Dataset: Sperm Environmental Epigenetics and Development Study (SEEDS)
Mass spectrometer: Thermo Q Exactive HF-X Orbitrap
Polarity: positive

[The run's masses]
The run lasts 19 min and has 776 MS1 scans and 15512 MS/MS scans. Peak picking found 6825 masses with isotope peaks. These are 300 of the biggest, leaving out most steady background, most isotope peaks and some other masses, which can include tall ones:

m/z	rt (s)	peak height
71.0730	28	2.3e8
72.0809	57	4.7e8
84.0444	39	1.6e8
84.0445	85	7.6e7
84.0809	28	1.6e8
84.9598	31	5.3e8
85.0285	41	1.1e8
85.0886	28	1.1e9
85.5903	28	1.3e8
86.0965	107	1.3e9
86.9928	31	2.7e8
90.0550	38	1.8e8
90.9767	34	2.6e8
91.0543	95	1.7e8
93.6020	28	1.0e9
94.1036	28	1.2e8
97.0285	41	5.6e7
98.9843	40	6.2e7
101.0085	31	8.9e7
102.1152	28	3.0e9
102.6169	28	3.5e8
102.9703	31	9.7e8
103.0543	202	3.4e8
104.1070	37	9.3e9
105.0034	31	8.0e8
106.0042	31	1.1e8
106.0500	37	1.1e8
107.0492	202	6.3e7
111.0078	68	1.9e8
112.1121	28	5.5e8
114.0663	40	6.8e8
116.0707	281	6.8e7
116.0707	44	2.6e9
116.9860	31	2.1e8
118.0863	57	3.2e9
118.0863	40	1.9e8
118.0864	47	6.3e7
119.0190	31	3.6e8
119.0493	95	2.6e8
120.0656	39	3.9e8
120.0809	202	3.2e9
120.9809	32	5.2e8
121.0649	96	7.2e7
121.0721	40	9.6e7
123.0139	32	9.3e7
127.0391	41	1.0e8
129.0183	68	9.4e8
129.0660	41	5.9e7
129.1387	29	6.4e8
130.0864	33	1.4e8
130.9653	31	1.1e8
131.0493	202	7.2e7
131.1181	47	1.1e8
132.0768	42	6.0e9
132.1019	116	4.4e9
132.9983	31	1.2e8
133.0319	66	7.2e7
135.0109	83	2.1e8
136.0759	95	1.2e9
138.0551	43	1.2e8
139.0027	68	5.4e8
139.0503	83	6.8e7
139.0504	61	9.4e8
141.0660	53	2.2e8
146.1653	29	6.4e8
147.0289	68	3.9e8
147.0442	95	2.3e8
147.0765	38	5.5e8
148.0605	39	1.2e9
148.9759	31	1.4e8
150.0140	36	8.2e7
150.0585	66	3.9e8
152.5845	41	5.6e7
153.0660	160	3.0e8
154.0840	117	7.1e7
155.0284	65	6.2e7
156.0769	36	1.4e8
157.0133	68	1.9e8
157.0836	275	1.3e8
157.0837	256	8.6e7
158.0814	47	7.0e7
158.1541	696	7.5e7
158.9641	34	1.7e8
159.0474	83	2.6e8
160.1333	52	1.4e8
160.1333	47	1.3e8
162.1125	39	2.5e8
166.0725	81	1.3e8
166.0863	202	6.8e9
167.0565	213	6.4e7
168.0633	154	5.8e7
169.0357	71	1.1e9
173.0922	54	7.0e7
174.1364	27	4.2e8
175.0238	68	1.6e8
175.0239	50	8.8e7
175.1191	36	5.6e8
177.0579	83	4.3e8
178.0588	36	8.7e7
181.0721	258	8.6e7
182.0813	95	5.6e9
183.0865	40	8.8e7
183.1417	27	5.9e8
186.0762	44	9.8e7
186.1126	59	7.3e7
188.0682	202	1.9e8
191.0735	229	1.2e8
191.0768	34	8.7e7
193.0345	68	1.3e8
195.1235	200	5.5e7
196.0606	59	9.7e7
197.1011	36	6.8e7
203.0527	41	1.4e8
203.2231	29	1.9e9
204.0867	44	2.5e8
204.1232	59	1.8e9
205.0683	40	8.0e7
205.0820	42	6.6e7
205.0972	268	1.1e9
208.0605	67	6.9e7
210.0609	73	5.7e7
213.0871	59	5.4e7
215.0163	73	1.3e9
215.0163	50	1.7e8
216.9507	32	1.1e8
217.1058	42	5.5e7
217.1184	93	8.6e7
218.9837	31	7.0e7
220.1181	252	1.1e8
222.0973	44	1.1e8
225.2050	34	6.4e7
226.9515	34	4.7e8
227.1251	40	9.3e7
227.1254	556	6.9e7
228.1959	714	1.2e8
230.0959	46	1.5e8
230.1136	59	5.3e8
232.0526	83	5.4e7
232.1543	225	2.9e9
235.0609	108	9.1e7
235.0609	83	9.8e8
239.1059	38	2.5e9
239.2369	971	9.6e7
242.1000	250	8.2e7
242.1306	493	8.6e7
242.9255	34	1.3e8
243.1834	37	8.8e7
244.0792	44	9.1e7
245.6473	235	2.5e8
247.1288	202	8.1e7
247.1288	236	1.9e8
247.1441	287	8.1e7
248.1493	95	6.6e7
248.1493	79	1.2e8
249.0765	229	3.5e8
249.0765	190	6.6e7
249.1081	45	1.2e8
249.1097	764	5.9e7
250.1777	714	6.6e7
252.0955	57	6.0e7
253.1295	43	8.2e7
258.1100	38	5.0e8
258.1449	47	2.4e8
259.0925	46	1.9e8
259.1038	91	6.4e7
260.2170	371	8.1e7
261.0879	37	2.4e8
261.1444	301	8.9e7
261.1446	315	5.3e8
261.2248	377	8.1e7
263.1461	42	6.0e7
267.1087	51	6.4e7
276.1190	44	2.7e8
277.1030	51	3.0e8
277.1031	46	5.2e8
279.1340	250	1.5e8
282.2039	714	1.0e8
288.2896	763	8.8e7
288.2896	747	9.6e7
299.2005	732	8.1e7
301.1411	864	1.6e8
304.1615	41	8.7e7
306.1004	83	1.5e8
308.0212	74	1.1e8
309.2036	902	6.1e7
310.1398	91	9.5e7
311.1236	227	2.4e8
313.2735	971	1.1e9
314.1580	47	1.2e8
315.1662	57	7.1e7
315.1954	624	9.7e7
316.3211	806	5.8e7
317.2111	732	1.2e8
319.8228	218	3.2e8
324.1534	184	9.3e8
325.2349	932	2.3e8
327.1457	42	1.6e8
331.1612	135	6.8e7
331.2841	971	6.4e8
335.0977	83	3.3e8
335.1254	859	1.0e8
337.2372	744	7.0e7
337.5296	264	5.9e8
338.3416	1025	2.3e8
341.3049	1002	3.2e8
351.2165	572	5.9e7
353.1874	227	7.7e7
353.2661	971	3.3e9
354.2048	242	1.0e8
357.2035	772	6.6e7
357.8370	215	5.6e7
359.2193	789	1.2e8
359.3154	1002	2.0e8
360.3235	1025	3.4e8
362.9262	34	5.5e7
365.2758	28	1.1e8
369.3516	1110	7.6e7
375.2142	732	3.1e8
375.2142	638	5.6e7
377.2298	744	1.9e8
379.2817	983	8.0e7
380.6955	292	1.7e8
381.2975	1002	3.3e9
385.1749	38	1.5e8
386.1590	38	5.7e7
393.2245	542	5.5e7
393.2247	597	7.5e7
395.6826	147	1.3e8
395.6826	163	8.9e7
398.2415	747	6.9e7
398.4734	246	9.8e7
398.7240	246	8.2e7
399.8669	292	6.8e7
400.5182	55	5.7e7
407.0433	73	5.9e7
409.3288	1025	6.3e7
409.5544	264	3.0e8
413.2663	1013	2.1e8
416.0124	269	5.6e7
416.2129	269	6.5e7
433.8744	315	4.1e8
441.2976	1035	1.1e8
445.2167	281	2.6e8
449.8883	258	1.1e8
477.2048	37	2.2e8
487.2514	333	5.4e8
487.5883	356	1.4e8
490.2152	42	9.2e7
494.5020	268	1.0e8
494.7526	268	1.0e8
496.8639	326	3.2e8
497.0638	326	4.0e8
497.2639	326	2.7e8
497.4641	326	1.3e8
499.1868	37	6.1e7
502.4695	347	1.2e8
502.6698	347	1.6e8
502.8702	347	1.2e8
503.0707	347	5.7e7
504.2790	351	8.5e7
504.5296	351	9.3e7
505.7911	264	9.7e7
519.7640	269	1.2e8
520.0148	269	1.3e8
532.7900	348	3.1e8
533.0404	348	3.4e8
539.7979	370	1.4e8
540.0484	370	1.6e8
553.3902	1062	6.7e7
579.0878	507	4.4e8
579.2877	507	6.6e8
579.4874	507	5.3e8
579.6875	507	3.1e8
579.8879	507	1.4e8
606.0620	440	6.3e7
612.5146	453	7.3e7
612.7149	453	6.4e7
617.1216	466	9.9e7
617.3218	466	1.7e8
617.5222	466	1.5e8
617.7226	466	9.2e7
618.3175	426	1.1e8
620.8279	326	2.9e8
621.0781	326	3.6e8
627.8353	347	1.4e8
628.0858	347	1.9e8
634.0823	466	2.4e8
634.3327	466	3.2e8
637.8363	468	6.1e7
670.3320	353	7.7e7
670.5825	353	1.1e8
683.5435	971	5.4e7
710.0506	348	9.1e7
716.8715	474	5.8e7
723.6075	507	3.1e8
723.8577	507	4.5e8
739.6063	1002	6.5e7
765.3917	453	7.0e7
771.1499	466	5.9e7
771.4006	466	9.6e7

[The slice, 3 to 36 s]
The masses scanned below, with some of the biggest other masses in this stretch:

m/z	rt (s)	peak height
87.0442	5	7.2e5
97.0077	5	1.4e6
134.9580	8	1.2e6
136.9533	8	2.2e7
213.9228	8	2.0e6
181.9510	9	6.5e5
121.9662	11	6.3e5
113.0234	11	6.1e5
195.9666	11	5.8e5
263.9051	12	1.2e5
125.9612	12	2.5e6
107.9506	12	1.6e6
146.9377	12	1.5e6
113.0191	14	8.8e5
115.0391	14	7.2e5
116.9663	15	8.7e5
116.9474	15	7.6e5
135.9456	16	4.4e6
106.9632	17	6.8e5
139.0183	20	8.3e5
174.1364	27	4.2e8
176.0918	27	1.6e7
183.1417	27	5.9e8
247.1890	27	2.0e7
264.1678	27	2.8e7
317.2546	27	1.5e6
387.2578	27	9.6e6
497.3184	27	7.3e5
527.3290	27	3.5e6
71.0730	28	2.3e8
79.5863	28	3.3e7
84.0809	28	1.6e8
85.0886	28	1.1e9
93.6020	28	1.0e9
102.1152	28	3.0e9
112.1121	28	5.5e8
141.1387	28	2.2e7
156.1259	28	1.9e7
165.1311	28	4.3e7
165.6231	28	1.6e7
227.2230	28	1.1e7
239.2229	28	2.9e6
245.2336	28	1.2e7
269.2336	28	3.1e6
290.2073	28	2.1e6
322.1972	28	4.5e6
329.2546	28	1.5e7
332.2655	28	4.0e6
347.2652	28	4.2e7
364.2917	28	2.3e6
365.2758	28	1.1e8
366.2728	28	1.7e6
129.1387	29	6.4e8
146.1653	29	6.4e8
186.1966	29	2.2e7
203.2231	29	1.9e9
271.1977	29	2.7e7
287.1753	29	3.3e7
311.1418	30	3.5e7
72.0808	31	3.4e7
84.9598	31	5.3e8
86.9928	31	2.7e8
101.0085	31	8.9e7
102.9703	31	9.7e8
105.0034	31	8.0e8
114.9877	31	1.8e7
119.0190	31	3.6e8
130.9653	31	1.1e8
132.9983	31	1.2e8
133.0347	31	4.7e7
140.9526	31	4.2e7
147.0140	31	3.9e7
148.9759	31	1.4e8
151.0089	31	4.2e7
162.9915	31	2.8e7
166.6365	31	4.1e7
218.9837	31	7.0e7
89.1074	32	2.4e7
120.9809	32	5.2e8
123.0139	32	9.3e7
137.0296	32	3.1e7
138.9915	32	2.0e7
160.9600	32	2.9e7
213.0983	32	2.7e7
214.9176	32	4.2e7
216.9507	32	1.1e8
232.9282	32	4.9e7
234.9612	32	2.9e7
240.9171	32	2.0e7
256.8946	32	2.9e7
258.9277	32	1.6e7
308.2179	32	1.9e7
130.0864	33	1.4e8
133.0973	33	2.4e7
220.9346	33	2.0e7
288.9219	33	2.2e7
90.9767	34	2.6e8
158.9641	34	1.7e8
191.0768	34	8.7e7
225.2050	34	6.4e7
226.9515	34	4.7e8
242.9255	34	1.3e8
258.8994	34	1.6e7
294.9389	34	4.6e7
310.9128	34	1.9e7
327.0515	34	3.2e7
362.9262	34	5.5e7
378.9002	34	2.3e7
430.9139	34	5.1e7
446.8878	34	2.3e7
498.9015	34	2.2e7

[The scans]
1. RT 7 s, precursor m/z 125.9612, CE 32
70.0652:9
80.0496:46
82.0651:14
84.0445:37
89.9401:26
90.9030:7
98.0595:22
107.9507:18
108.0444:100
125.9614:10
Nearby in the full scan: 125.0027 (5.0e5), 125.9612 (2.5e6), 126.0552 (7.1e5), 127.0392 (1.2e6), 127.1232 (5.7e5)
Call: Precursor loses H2O to 107.9507, 2 H2O to 89.9401.

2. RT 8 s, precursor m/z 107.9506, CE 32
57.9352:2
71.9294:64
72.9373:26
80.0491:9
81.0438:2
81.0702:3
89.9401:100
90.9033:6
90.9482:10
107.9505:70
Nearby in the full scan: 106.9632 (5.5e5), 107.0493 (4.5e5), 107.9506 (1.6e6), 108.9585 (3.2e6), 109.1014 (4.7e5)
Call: Likely inorganic or metal-containing ion. Confidence 0.80.

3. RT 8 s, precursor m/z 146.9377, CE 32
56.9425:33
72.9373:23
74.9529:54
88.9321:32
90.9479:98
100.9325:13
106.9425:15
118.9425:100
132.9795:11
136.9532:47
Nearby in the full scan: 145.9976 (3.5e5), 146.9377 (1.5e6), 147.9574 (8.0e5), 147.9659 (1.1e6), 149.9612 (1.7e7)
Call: Likely inorganic or metal-containing ion. Confidence 0.80.

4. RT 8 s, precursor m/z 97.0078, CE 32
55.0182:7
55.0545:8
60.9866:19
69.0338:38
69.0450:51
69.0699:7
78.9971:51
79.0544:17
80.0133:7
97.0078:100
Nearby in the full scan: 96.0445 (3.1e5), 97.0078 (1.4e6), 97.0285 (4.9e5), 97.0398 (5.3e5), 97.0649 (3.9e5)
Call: Precursor loses H2O to 78.9971, 2 H2O to 60.9866. The spectrum may be mixed.

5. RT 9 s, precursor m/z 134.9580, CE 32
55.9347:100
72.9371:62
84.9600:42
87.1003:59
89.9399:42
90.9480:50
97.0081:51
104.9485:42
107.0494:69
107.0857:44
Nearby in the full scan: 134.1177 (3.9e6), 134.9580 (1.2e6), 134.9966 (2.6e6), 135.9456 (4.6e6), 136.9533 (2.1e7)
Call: Likely inorganic or metal-containing ion. Confidence 0.80. The spectrum may be mixed.

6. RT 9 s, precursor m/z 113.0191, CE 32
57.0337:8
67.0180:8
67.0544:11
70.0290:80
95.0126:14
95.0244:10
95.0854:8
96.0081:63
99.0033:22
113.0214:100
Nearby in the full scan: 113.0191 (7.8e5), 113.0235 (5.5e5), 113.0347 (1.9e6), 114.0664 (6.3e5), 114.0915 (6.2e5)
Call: Unknown. The spectrum may be mixed.

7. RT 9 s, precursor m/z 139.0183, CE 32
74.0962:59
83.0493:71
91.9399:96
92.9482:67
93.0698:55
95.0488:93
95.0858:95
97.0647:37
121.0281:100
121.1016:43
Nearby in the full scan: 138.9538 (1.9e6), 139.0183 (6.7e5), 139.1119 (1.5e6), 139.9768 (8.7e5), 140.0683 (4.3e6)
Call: Unknown. The spectrum may be mixed.

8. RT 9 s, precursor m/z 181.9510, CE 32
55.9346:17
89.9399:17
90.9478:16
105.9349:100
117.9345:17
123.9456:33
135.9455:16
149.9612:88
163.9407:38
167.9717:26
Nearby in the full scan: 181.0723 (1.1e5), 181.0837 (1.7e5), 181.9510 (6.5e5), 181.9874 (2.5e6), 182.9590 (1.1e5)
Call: Likely inorganic or metal-containing ion. Confidence 0.80. The spectrum may be mixed.

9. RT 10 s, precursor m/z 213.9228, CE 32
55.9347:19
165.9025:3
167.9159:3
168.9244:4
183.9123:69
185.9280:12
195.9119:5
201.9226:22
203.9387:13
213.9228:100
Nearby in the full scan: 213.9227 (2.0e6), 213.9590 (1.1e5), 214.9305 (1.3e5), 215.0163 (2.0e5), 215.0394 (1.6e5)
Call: Likely inorganic or metal-containing ion. Confidence 0.80.

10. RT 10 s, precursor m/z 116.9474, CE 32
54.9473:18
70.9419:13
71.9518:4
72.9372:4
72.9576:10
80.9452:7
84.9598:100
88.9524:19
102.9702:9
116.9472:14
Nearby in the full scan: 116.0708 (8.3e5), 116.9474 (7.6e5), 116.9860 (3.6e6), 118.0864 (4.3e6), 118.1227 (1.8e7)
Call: Likely inorganic or metal-containing ion. Confidence 0.80. The spectrum may be mixed.

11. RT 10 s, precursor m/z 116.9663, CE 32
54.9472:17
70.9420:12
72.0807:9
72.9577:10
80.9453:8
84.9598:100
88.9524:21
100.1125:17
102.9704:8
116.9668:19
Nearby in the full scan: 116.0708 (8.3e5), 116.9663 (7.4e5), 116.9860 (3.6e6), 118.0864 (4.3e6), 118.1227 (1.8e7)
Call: Likely inorganic or metal-containing ion. Confidence 0.80. The spectrum may be mixed.

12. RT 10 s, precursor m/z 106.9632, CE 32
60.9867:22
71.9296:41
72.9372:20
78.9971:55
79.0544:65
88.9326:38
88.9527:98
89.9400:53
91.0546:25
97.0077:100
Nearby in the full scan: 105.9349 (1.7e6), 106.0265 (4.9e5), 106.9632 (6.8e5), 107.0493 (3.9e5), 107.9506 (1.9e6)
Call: Likely inorganic or metal-containing ion. Confidence 0.80. The spectrum may be mixed.

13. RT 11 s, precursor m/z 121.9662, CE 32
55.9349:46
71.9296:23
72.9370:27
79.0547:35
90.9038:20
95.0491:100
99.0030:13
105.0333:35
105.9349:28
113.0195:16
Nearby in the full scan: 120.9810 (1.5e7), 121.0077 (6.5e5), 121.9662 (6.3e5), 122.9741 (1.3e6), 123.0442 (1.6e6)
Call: Unassigned. The spectrum may be mixed.

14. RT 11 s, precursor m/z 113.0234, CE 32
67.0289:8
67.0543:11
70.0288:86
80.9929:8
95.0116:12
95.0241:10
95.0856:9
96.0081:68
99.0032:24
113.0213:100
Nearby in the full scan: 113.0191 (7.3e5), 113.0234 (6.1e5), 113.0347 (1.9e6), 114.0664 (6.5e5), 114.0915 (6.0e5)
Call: Ion formula probably C5H5O3+. The spectrum may be mixed.

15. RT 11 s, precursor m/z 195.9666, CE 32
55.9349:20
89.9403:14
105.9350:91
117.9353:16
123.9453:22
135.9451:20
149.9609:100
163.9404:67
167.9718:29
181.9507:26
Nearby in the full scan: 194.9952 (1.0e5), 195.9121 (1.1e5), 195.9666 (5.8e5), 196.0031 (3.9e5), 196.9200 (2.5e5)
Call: Likely inorganic or metal-containing ion. Confidence 0.80. The spectrum may be mixed.

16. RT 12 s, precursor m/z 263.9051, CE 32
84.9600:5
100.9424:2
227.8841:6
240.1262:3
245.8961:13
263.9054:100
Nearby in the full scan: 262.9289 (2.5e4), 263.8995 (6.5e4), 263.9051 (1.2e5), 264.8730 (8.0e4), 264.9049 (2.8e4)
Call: Likely inorganic or metal-containing ion. Confidence 0.80.

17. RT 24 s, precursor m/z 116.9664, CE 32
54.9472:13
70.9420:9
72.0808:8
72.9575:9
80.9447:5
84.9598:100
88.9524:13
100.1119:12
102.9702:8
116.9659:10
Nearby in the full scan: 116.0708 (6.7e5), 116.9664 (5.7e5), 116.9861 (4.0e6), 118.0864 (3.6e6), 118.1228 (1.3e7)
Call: Likely inorganic or metal-containing ion. Confidence 0.80. The spectrum may be mixed.

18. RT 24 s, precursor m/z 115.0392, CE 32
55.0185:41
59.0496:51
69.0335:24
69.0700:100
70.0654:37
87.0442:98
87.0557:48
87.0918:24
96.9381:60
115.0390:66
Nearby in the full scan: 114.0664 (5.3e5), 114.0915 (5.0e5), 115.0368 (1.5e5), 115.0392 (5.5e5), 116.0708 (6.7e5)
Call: Precursor loses CO to 87.0442, C2H4O2 to 55.0185. By mass alone: 87.0442 C4H7O2+, 69.0335 C4H5O+, 59.0496 C3H7O+. The spectrum may be mixed.

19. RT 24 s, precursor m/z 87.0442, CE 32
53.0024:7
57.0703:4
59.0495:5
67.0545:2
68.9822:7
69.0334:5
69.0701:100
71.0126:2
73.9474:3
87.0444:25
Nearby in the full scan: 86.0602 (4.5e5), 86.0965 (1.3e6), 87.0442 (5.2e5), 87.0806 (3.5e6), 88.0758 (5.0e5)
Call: Composition C4H7O2+; not identified further. Possibly formed in the source. Much of the strong signal is not assigned to this ion. The spectrum may be mixed.

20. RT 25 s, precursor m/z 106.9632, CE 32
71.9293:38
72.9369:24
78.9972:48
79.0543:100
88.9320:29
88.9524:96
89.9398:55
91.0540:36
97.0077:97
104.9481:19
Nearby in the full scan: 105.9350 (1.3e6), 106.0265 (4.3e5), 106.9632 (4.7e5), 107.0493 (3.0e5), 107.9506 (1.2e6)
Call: Likely inorganic or metal-containing ion. Confidence 0.80. The spectrum may be mixed.

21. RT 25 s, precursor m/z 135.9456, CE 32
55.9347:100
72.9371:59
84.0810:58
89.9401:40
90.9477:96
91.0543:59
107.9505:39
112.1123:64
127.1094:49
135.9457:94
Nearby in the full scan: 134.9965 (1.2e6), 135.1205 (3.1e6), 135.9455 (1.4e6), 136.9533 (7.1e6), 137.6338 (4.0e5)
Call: Likely inorganic or metal-containing ion. This scan alone may not settle the call. Confidence 0.78.

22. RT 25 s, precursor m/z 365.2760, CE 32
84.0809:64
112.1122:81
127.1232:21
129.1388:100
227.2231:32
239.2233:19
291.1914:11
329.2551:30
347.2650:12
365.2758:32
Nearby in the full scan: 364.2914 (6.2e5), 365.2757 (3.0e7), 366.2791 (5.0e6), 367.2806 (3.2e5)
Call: C16H37N4O5+; most likely C16H36N4O5 as [M+H]+. No structure assigned. Confidence 0.98. Likely class: Organooxygen compounds.
Peak formulas, by exact mass: m/z 84.0809 C5H10N+; m/z 112.1122 C7H14N+; m/z 127.1232 C7H15N2+; m/z 129.1388 C7H17N2+; m/z 227.2231 C12H27N4+; m/z 239.2233 C13H27N4+; m/z 291.1914 C13H27N2O5+ (C3H10N2 lost); m/z 329.2551 C16H33N4O3+ (2 H2O lost); m/z 347.2650 C16H35N4O4+ (H2O lost); m/z 365.2758 C16H37N4O5+ (precursor)

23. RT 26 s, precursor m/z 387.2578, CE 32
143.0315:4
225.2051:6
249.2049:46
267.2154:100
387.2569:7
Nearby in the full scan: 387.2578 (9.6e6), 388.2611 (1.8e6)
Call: Elutes with scan 22, and the two masses fit one molecule, C16H36N4O5, as [M+H]+ there and [M+Na]+ here. That would make the ion C16H36N4NaO5+.
Peak formulas, by exact mass: m/z 225.2051 C10H26N4Na+; m/z 249.2049 C12H26N4Na+; m/z 267.2154 C12H28N4NaO+; m/z 387.2569 C16H36N4NaO5+ (precursor)

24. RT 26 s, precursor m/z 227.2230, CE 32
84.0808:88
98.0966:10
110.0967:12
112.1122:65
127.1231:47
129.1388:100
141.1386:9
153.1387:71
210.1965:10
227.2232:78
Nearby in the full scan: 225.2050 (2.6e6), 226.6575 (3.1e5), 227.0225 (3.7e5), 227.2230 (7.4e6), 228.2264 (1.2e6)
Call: Comes out with scan 22, which has this ion among its fragments, so it may be a piece formed before the scan. Without that clue: Composition C12H27N4+; not identified further. Confidence 0.98.
Peak formulas, by exact mass: m/z 84.0808 C5H10N+; m/z 98.0966 C6H12N+; m/z 110.0967 C7H12N+; m/z 112.1122 C7H14N+; m/z 127.1231 C7H15N2+; m/z 129.1388 C7H17N2+ (C5H10N2 lost); m/z 141.1386 C8H17N2+ (C4H10N2 lost); m/z 153.1387 C9H17N2+ (C3H10N2 lost); m/z 210.1965 C12H24N3+ (NH3 lost); m/z 227.2232 C12H27N4+ (precursor)

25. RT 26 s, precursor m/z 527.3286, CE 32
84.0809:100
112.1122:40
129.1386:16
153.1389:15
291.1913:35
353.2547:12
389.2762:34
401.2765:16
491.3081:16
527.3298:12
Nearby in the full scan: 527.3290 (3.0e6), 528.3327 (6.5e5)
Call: Formula candidates: C22H47N4O10+, score 0.09. Precursor loses 2 H2O to 491.3081. By mass alone: 153.1389 C9H17N2+, 129.1386 C7H17N2+, 112.1122 C7H14N+, 84.0809 C5H10N+. Commonly read as 84.0809 (lysine or pipecolate immonium), though other structures fit.

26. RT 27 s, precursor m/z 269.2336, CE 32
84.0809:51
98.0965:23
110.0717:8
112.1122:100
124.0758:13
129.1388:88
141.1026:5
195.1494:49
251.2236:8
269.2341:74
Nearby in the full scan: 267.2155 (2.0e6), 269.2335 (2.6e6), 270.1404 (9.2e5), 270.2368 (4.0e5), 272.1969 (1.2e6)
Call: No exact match. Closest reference: FA 8:2;O amide of spermine ([M+H-H2O]+ 323.2805), shifted by -54.0470 (-C4H6). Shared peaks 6, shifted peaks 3. Ion formula C14H29N4O+. The link is tentative.
Peak formulas, by exact mass: m/z 84.0809 C5H10N+; m/z 112.1122 C7H14N+; m/z 124.0758 C7H10NO+; m/z 129.1388 C7H17N2+; m/z 195.1494 C11H19N2O+ (C3H10N2 lost); m/z 269.2341 C14H29N4O+ (precursor)

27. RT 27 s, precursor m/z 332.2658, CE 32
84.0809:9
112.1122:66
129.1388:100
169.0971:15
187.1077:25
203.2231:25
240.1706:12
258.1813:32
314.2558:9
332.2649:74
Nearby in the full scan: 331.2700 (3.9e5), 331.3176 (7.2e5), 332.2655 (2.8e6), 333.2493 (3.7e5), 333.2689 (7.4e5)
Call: [M+H]+ of C15H33N5O3; best candidate, uncertain: NCCCNCCCCNCCCNC(=O)CCC(N)C(=O)O. Confidence 0.67. Likely class: Carboxylic acids and derivatives.
Peak formulas, by exact mass: m/z 84.0809 C5H10N+; m/z 112.1122 C7H14N+; m/z 129.1388 C7H17N2+; m/z 169.0971 C8H13N2O2+; m/z 187.1077 C8H15N2O3+; m/z 203.2231 C10H27N4+; m/z 240.1706 C12H22N3O2+; m/z 258.1813 C12H24N3O3+ (C3H10N2 lost); m/z 314.2558 C15H32N5O2+ (H2O lost); m/z 332.2649 C15H34N5O3+ (precursor)
Structure candidates for C15H33N5O3 [M+H]+, most likely first: NCCCNCCCCNCCCNC(=O)CCC(N)C(=O)O 67%; none of these 33%

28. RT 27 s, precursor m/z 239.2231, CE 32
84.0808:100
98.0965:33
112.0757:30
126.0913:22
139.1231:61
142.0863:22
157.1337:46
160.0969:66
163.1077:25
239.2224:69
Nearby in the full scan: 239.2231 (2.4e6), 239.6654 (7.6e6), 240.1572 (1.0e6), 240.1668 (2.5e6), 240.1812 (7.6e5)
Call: Elutes with scan 22, which has this ion among its fragments, so it may be a piece broken off in the ion source. Without that clue: Ion formula probably C13H27N4+. Confidence 0.54. The spectrum may be mixed.
Peak formulas, by exact mass: m/z 84.0808 C5H10N+; m/z 98.0965 C6H12N+; m/z 139.1231 C8H15N2+; m/z 239.2224 C13H27N4+ (precursor)

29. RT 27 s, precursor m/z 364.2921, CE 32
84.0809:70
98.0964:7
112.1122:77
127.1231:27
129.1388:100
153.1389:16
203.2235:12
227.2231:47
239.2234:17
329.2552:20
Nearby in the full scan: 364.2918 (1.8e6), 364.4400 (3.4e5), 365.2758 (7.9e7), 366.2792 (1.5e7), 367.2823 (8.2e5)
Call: Composition C16H38N5O4+; not identified further. This ion alone may not settle the call. Confidence 0.92.
Peak formulas, by exact mass: m/z 84.0809 C5H10N+; m/z 98.0964 C6H12N+; m/z 112.1122 C7H14N+; m/z 127.1231 C7H15N2+; m/z 129.1388 C7H17N2+; m/z 153.1389 C9H17N2+; m/z 203.2235 C10H27N4+; m/z 227.2231 C12H27N4+; m/z 239.2234 C13H27N4+; m/z 329.2552 C16H33N4O3+ (H2O + NH3 lost)

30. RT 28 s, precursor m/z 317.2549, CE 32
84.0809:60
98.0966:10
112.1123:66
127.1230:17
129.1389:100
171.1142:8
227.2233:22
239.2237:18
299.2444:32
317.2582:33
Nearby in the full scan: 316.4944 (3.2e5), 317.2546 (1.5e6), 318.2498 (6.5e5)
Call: Ion formula probably C15H33N4O3+. Confidence 0.51.
Peak formulas, by exact mass: m/z 84.0809 C5H10N+; m/z 98.0966 C6H12N+; m/z 112.1123 C7H14N+; m/z 127.1230 C7H15N2+; m/z 129.1389 C7H17N2+; m/z 227.2233 C12H27N4+ (C3H6O3 lost); m/z 239.2237 C13H27N4+ (C2H6O3 lost); m/z 299.2444 C15H31N4O2+ (H2O lost); m/z 317.2582 C15H33N4O3+ (precursor)

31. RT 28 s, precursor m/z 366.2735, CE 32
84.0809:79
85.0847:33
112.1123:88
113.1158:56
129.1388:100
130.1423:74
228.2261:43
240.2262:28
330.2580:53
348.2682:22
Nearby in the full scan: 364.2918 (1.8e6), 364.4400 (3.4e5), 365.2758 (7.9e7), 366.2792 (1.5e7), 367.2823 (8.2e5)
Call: By mass alone: 129.1388 C7H17N2+, 112.1123 C7H14N+, 84.0809 C5H10N+. Commonly read as 84.0809 (lysine or pipecolate immonium), though other structures fit. The spectrum may be mixed.

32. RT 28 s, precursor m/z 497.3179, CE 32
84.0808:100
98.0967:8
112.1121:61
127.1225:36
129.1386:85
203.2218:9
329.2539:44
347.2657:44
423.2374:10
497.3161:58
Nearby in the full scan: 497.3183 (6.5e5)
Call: By mass alone: 129.1386 C7H17N2+, 112.1121 C7H14N+, 98.0967 C6H12N+, 84.0808 C5H10N+. Commonly read as 84.0808 (lysine or pipecolate immonium), though other structures fit.

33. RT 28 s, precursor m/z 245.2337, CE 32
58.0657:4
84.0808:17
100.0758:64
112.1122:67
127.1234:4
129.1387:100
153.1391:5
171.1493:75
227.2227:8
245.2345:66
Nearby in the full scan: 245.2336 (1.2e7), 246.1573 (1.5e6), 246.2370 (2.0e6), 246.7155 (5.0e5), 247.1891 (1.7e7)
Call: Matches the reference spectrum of N1-acetylspermine. Formula C12H28N4O, ion [M+H]+, structure CC(=O)NCCCNCCCCNCCCN. No standard was run, so an isomer is possible.
Peak formulas, by exact mass: m/z 58.0657 C3H8N+; m/z 84.0808 C5H10N+; m/z 100.0758 C5H10NO+ (*CCCNC(C)=O); m/z 112.1122 C7H14N+; m/z 129.1387 C7H17N2+ (*CCCCNCCCN); m/z 171.1493 C9H19N2O+ (*CCCCNCCCNC(C)=O); m/z 227.2227 C12H27N4+ (H2O lost); m/z 245.2345 C12H29N4O+ (precursor)

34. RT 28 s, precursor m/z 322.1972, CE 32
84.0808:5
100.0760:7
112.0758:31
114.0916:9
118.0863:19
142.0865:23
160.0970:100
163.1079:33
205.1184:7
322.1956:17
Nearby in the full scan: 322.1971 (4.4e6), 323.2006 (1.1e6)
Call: C13H28N3O6+; most likely C13H27N3O6 as [M+H]+. No structure assigned. Confidence 0.95. Likely class: Organooxygen compounds.
Peak formulas, by exact mass: m/z 84.0808 C5H10N+; m/z 100.0760 C5H10NO+; m/z 112.0758 C6H10NO+; m/z 114.0916 C6H12NO+; m/z 118.0863 C5H12NO2+; m/z 142.0865 C7H12NO2+; m/z 160.0970 C7H14NO3+; m/z 163.1079 C6H15N2O3+; m/z 205.1184 C8H17N2O4+; m/z 322.1956 C13H28N3O6+ (precursor)
Structure candidates for C13H27N3O6 [M+H]+, most likely first: Garamine, CNC1C(O)C(OC2C(N)CC(N)C(O)C2O)OCC1(C)O 48%; none of these 52%

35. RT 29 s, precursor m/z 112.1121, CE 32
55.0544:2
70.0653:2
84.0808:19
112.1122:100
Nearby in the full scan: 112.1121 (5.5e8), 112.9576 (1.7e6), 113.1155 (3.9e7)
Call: Composition C7H14N+; not identified further. Possibly formed in the source. Confidence 1.00.
Peak formulas, by exact mass: m/z 55.0544 C4H7+ (C3H7N lost); m/z 70.0653 C4H8N+ (C3H6 lost); m/z 84.0808 C5H10N+ (C2H4 lost); m/z 112.1122 C7H14N+ (precursor)

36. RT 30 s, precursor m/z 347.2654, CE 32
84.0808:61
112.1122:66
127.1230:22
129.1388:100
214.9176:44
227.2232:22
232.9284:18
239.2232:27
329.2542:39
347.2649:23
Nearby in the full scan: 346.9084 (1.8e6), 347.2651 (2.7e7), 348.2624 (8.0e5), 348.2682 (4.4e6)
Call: Elutes with scan 22, and together they fit one molecule, C16H36N4O5, as [M+H]+ there and [M+H-H2O]+ here. So this ion is probably C16H35N4O4+.
Peak formulas, by exact mass: m/z 84.0808 C5H10N+; m/z 112.1122 C7H14N+; m/z 127.1230 C7H15N2+; m/z 129.1388 C7H17N2+; m/z 227.2232 C12H27N4+; m/z 239.2232 C13H27N4+; m/z 329.2542 C16H33N4O3+ (H2O lost); m/z 347.2649 C16H35N4O4+ (precursor)

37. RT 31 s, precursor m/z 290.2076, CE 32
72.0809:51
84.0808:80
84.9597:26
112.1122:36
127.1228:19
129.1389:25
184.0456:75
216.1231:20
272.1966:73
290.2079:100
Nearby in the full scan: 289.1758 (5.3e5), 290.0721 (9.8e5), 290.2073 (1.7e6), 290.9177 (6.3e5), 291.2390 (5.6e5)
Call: Composition C13H28N3O4+; not identified further. This ion alone may not settle the call. Confidence 0.94.
Peak formulas, by exact mass: m/z 72.0809 C4H10N+; m/z 84.0808 C5H10N+; m/z 112.1122 C7H14N+; m/z 127.1228 C7H15N2+; m/z 129.1389 C7H17N2+; m/z 216.1231 C10H18NO4+ (C3H10N2 lost); m/z 272.1966 C13H26N3O3+ (H2O lost); m/z 290.2079 C13H28N3O4+ (precursor)

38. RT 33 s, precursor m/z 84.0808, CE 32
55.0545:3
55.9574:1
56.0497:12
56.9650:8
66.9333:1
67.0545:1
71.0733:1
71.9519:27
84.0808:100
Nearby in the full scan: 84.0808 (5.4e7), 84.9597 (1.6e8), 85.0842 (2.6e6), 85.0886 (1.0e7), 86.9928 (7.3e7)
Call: Elutes with scan 22, which has this ion among its fragments, so it may be a piece formed before the scan. Without that clue: Ion formula probably C5H10N+.

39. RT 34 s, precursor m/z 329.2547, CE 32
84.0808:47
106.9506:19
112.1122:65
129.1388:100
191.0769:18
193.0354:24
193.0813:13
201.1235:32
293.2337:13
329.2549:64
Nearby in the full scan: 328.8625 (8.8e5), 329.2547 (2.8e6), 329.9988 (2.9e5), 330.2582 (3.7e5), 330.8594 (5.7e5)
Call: Comes out with scan 22, and the two masses fit one molecule, C16H36N4O5, as [M+H]+ there and [M+H-2H2O]+ here. So this ion is probably C16H33N4O3+.
Peak formulas, by exact mass: m/z 84.0808 C5H10N+; m/z 112.1122 C7H14N+; m/z 129.1388 C7H17N2+; m/z 201.1235 C9H17N2O3+; m/z 293.2337 C16H29N4O+ (2 H2O lost); m/z 329.2549 C16H33N4O3+ (precursor)

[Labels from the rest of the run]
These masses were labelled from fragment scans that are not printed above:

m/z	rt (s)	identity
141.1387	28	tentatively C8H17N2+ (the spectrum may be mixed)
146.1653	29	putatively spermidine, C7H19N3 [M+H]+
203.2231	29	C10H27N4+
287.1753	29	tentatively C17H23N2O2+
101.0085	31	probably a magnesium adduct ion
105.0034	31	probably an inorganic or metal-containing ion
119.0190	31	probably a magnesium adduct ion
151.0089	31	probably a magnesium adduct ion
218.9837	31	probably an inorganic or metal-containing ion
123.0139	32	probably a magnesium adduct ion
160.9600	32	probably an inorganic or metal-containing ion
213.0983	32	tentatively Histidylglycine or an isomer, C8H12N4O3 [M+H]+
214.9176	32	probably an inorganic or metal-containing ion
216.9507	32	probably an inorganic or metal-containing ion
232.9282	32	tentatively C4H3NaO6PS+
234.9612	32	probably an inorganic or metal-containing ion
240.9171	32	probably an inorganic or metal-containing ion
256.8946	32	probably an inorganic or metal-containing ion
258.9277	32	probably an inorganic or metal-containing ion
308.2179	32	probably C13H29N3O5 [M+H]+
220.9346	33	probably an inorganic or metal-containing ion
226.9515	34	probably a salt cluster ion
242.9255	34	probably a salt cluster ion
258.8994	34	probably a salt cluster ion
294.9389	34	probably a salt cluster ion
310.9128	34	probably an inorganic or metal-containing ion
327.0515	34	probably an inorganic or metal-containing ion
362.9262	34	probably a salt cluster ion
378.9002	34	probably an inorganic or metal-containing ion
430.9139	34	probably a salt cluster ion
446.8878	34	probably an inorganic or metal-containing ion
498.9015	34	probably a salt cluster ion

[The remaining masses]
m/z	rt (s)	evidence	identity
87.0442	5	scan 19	probably C4H7O2+ (the spectrum may be mixed)
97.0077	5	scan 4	no label
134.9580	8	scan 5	probably an inorganic or metal-containing ion
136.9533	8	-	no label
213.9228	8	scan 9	probably an inorganic or metal-containing ion
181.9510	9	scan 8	probably an inorganic or metal-containing ion
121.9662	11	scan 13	no label
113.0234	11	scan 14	tentatively C5H5O3+ (the spectrum may be mixed)
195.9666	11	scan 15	probably an inorganic or metal-containing ion
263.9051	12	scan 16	probably an inorganic or metal-containing ion
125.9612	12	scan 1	no label
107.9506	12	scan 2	probably an inorganic or metal-containing ion
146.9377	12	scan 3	probably an inorganic or metal-containing ion
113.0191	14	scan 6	no label
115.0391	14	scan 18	no label
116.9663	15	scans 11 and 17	probably an inorganic or metal-containing ion
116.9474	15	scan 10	probably an inorganic or metal-containing ion
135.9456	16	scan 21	probably an inorganic or metal-containing ion
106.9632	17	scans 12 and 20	probably an inorganic or metal-containing ion
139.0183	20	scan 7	no label
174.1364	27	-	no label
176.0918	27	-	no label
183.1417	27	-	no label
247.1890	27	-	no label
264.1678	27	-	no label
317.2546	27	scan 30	tentatively C15H33N4O3+
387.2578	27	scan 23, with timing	probably [M+Na]+ of the molecule that gives 365.2758 (C16H36N4O5)
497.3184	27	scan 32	no label
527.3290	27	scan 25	no label
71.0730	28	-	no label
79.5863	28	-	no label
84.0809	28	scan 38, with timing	C5H10N+, probably an in-source fragment of the molecule that gives 365.2758 (C16H36N4O5)
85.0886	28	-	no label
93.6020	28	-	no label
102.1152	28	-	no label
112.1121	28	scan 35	C7H14N+
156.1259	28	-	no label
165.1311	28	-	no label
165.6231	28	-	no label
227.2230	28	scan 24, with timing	probably [M+H-H2O]+ of the molecule that gives 245.2336 (putatively N1-acetylspermine)
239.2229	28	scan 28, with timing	C13H27N4+, probably an in-source fragment of the molecule that gives 365.2758 (C16H36N4O5)
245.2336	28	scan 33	putatively N1-acetylspermine, C12H28N4O [M+H]+
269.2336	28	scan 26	C14H29N4O+
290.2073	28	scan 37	probably C13H28N3O4+
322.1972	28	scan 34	probably C13H27N3O6 [M+H]+
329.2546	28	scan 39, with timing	probably [M+H-2H2O]+ of the molecule that gives 365.2758 (C16H36N4O5)
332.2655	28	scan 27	tentatively NCCCNCCCCNCCCNC(=O)CCC(N)C(=O)O, C15H33N5O3 [M+H]+
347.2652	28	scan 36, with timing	probably [M+H-H2O]+ of the molecule that gives 365.2758 (C16H36N4O5)
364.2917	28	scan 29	probably C16H38N5O4+
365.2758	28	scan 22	probably C16H36N4O5 [M+H]+
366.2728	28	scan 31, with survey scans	probably an isotope peak of 365.2758
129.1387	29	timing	probably [M+H-NH3]+ of the molecule that gives 146.1653 (putatively spermidine)
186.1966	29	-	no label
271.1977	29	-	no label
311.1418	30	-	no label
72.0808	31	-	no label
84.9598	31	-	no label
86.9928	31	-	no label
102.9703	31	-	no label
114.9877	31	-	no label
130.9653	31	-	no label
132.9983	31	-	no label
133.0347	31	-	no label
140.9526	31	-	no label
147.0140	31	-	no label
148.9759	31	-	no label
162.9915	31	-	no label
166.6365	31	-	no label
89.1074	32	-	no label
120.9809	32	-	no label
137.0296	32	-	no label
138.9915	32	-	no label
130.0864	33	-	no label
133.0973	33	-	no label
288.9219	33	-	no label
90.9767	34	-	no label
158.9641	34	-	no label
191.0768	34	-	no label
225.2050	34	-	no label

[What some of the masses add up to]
- At 28 s, 2 masses probably come from one molecule, putatively N1-acetylspermine (C12H28N4O): 245.2336 [M+H]+ and 227.2230 [M+H-H2O]+.
- At 28 s, 6 masses probably come from one molecule, C16H36N4O5: 365.2758 [M+H]+, 387.2578 [M+Na]+, 347.2652 [M+H-H2O]+, 329.2546 [M+H-2H2O]+, 84.0809 fragment and 239.2229 fragment.
- At 29 s, 2 masses probably come from one molecule, putatively spermidine (C7H19N3): 146.1653 [M+H]+ and 129.1387 [M+H-NH3]+.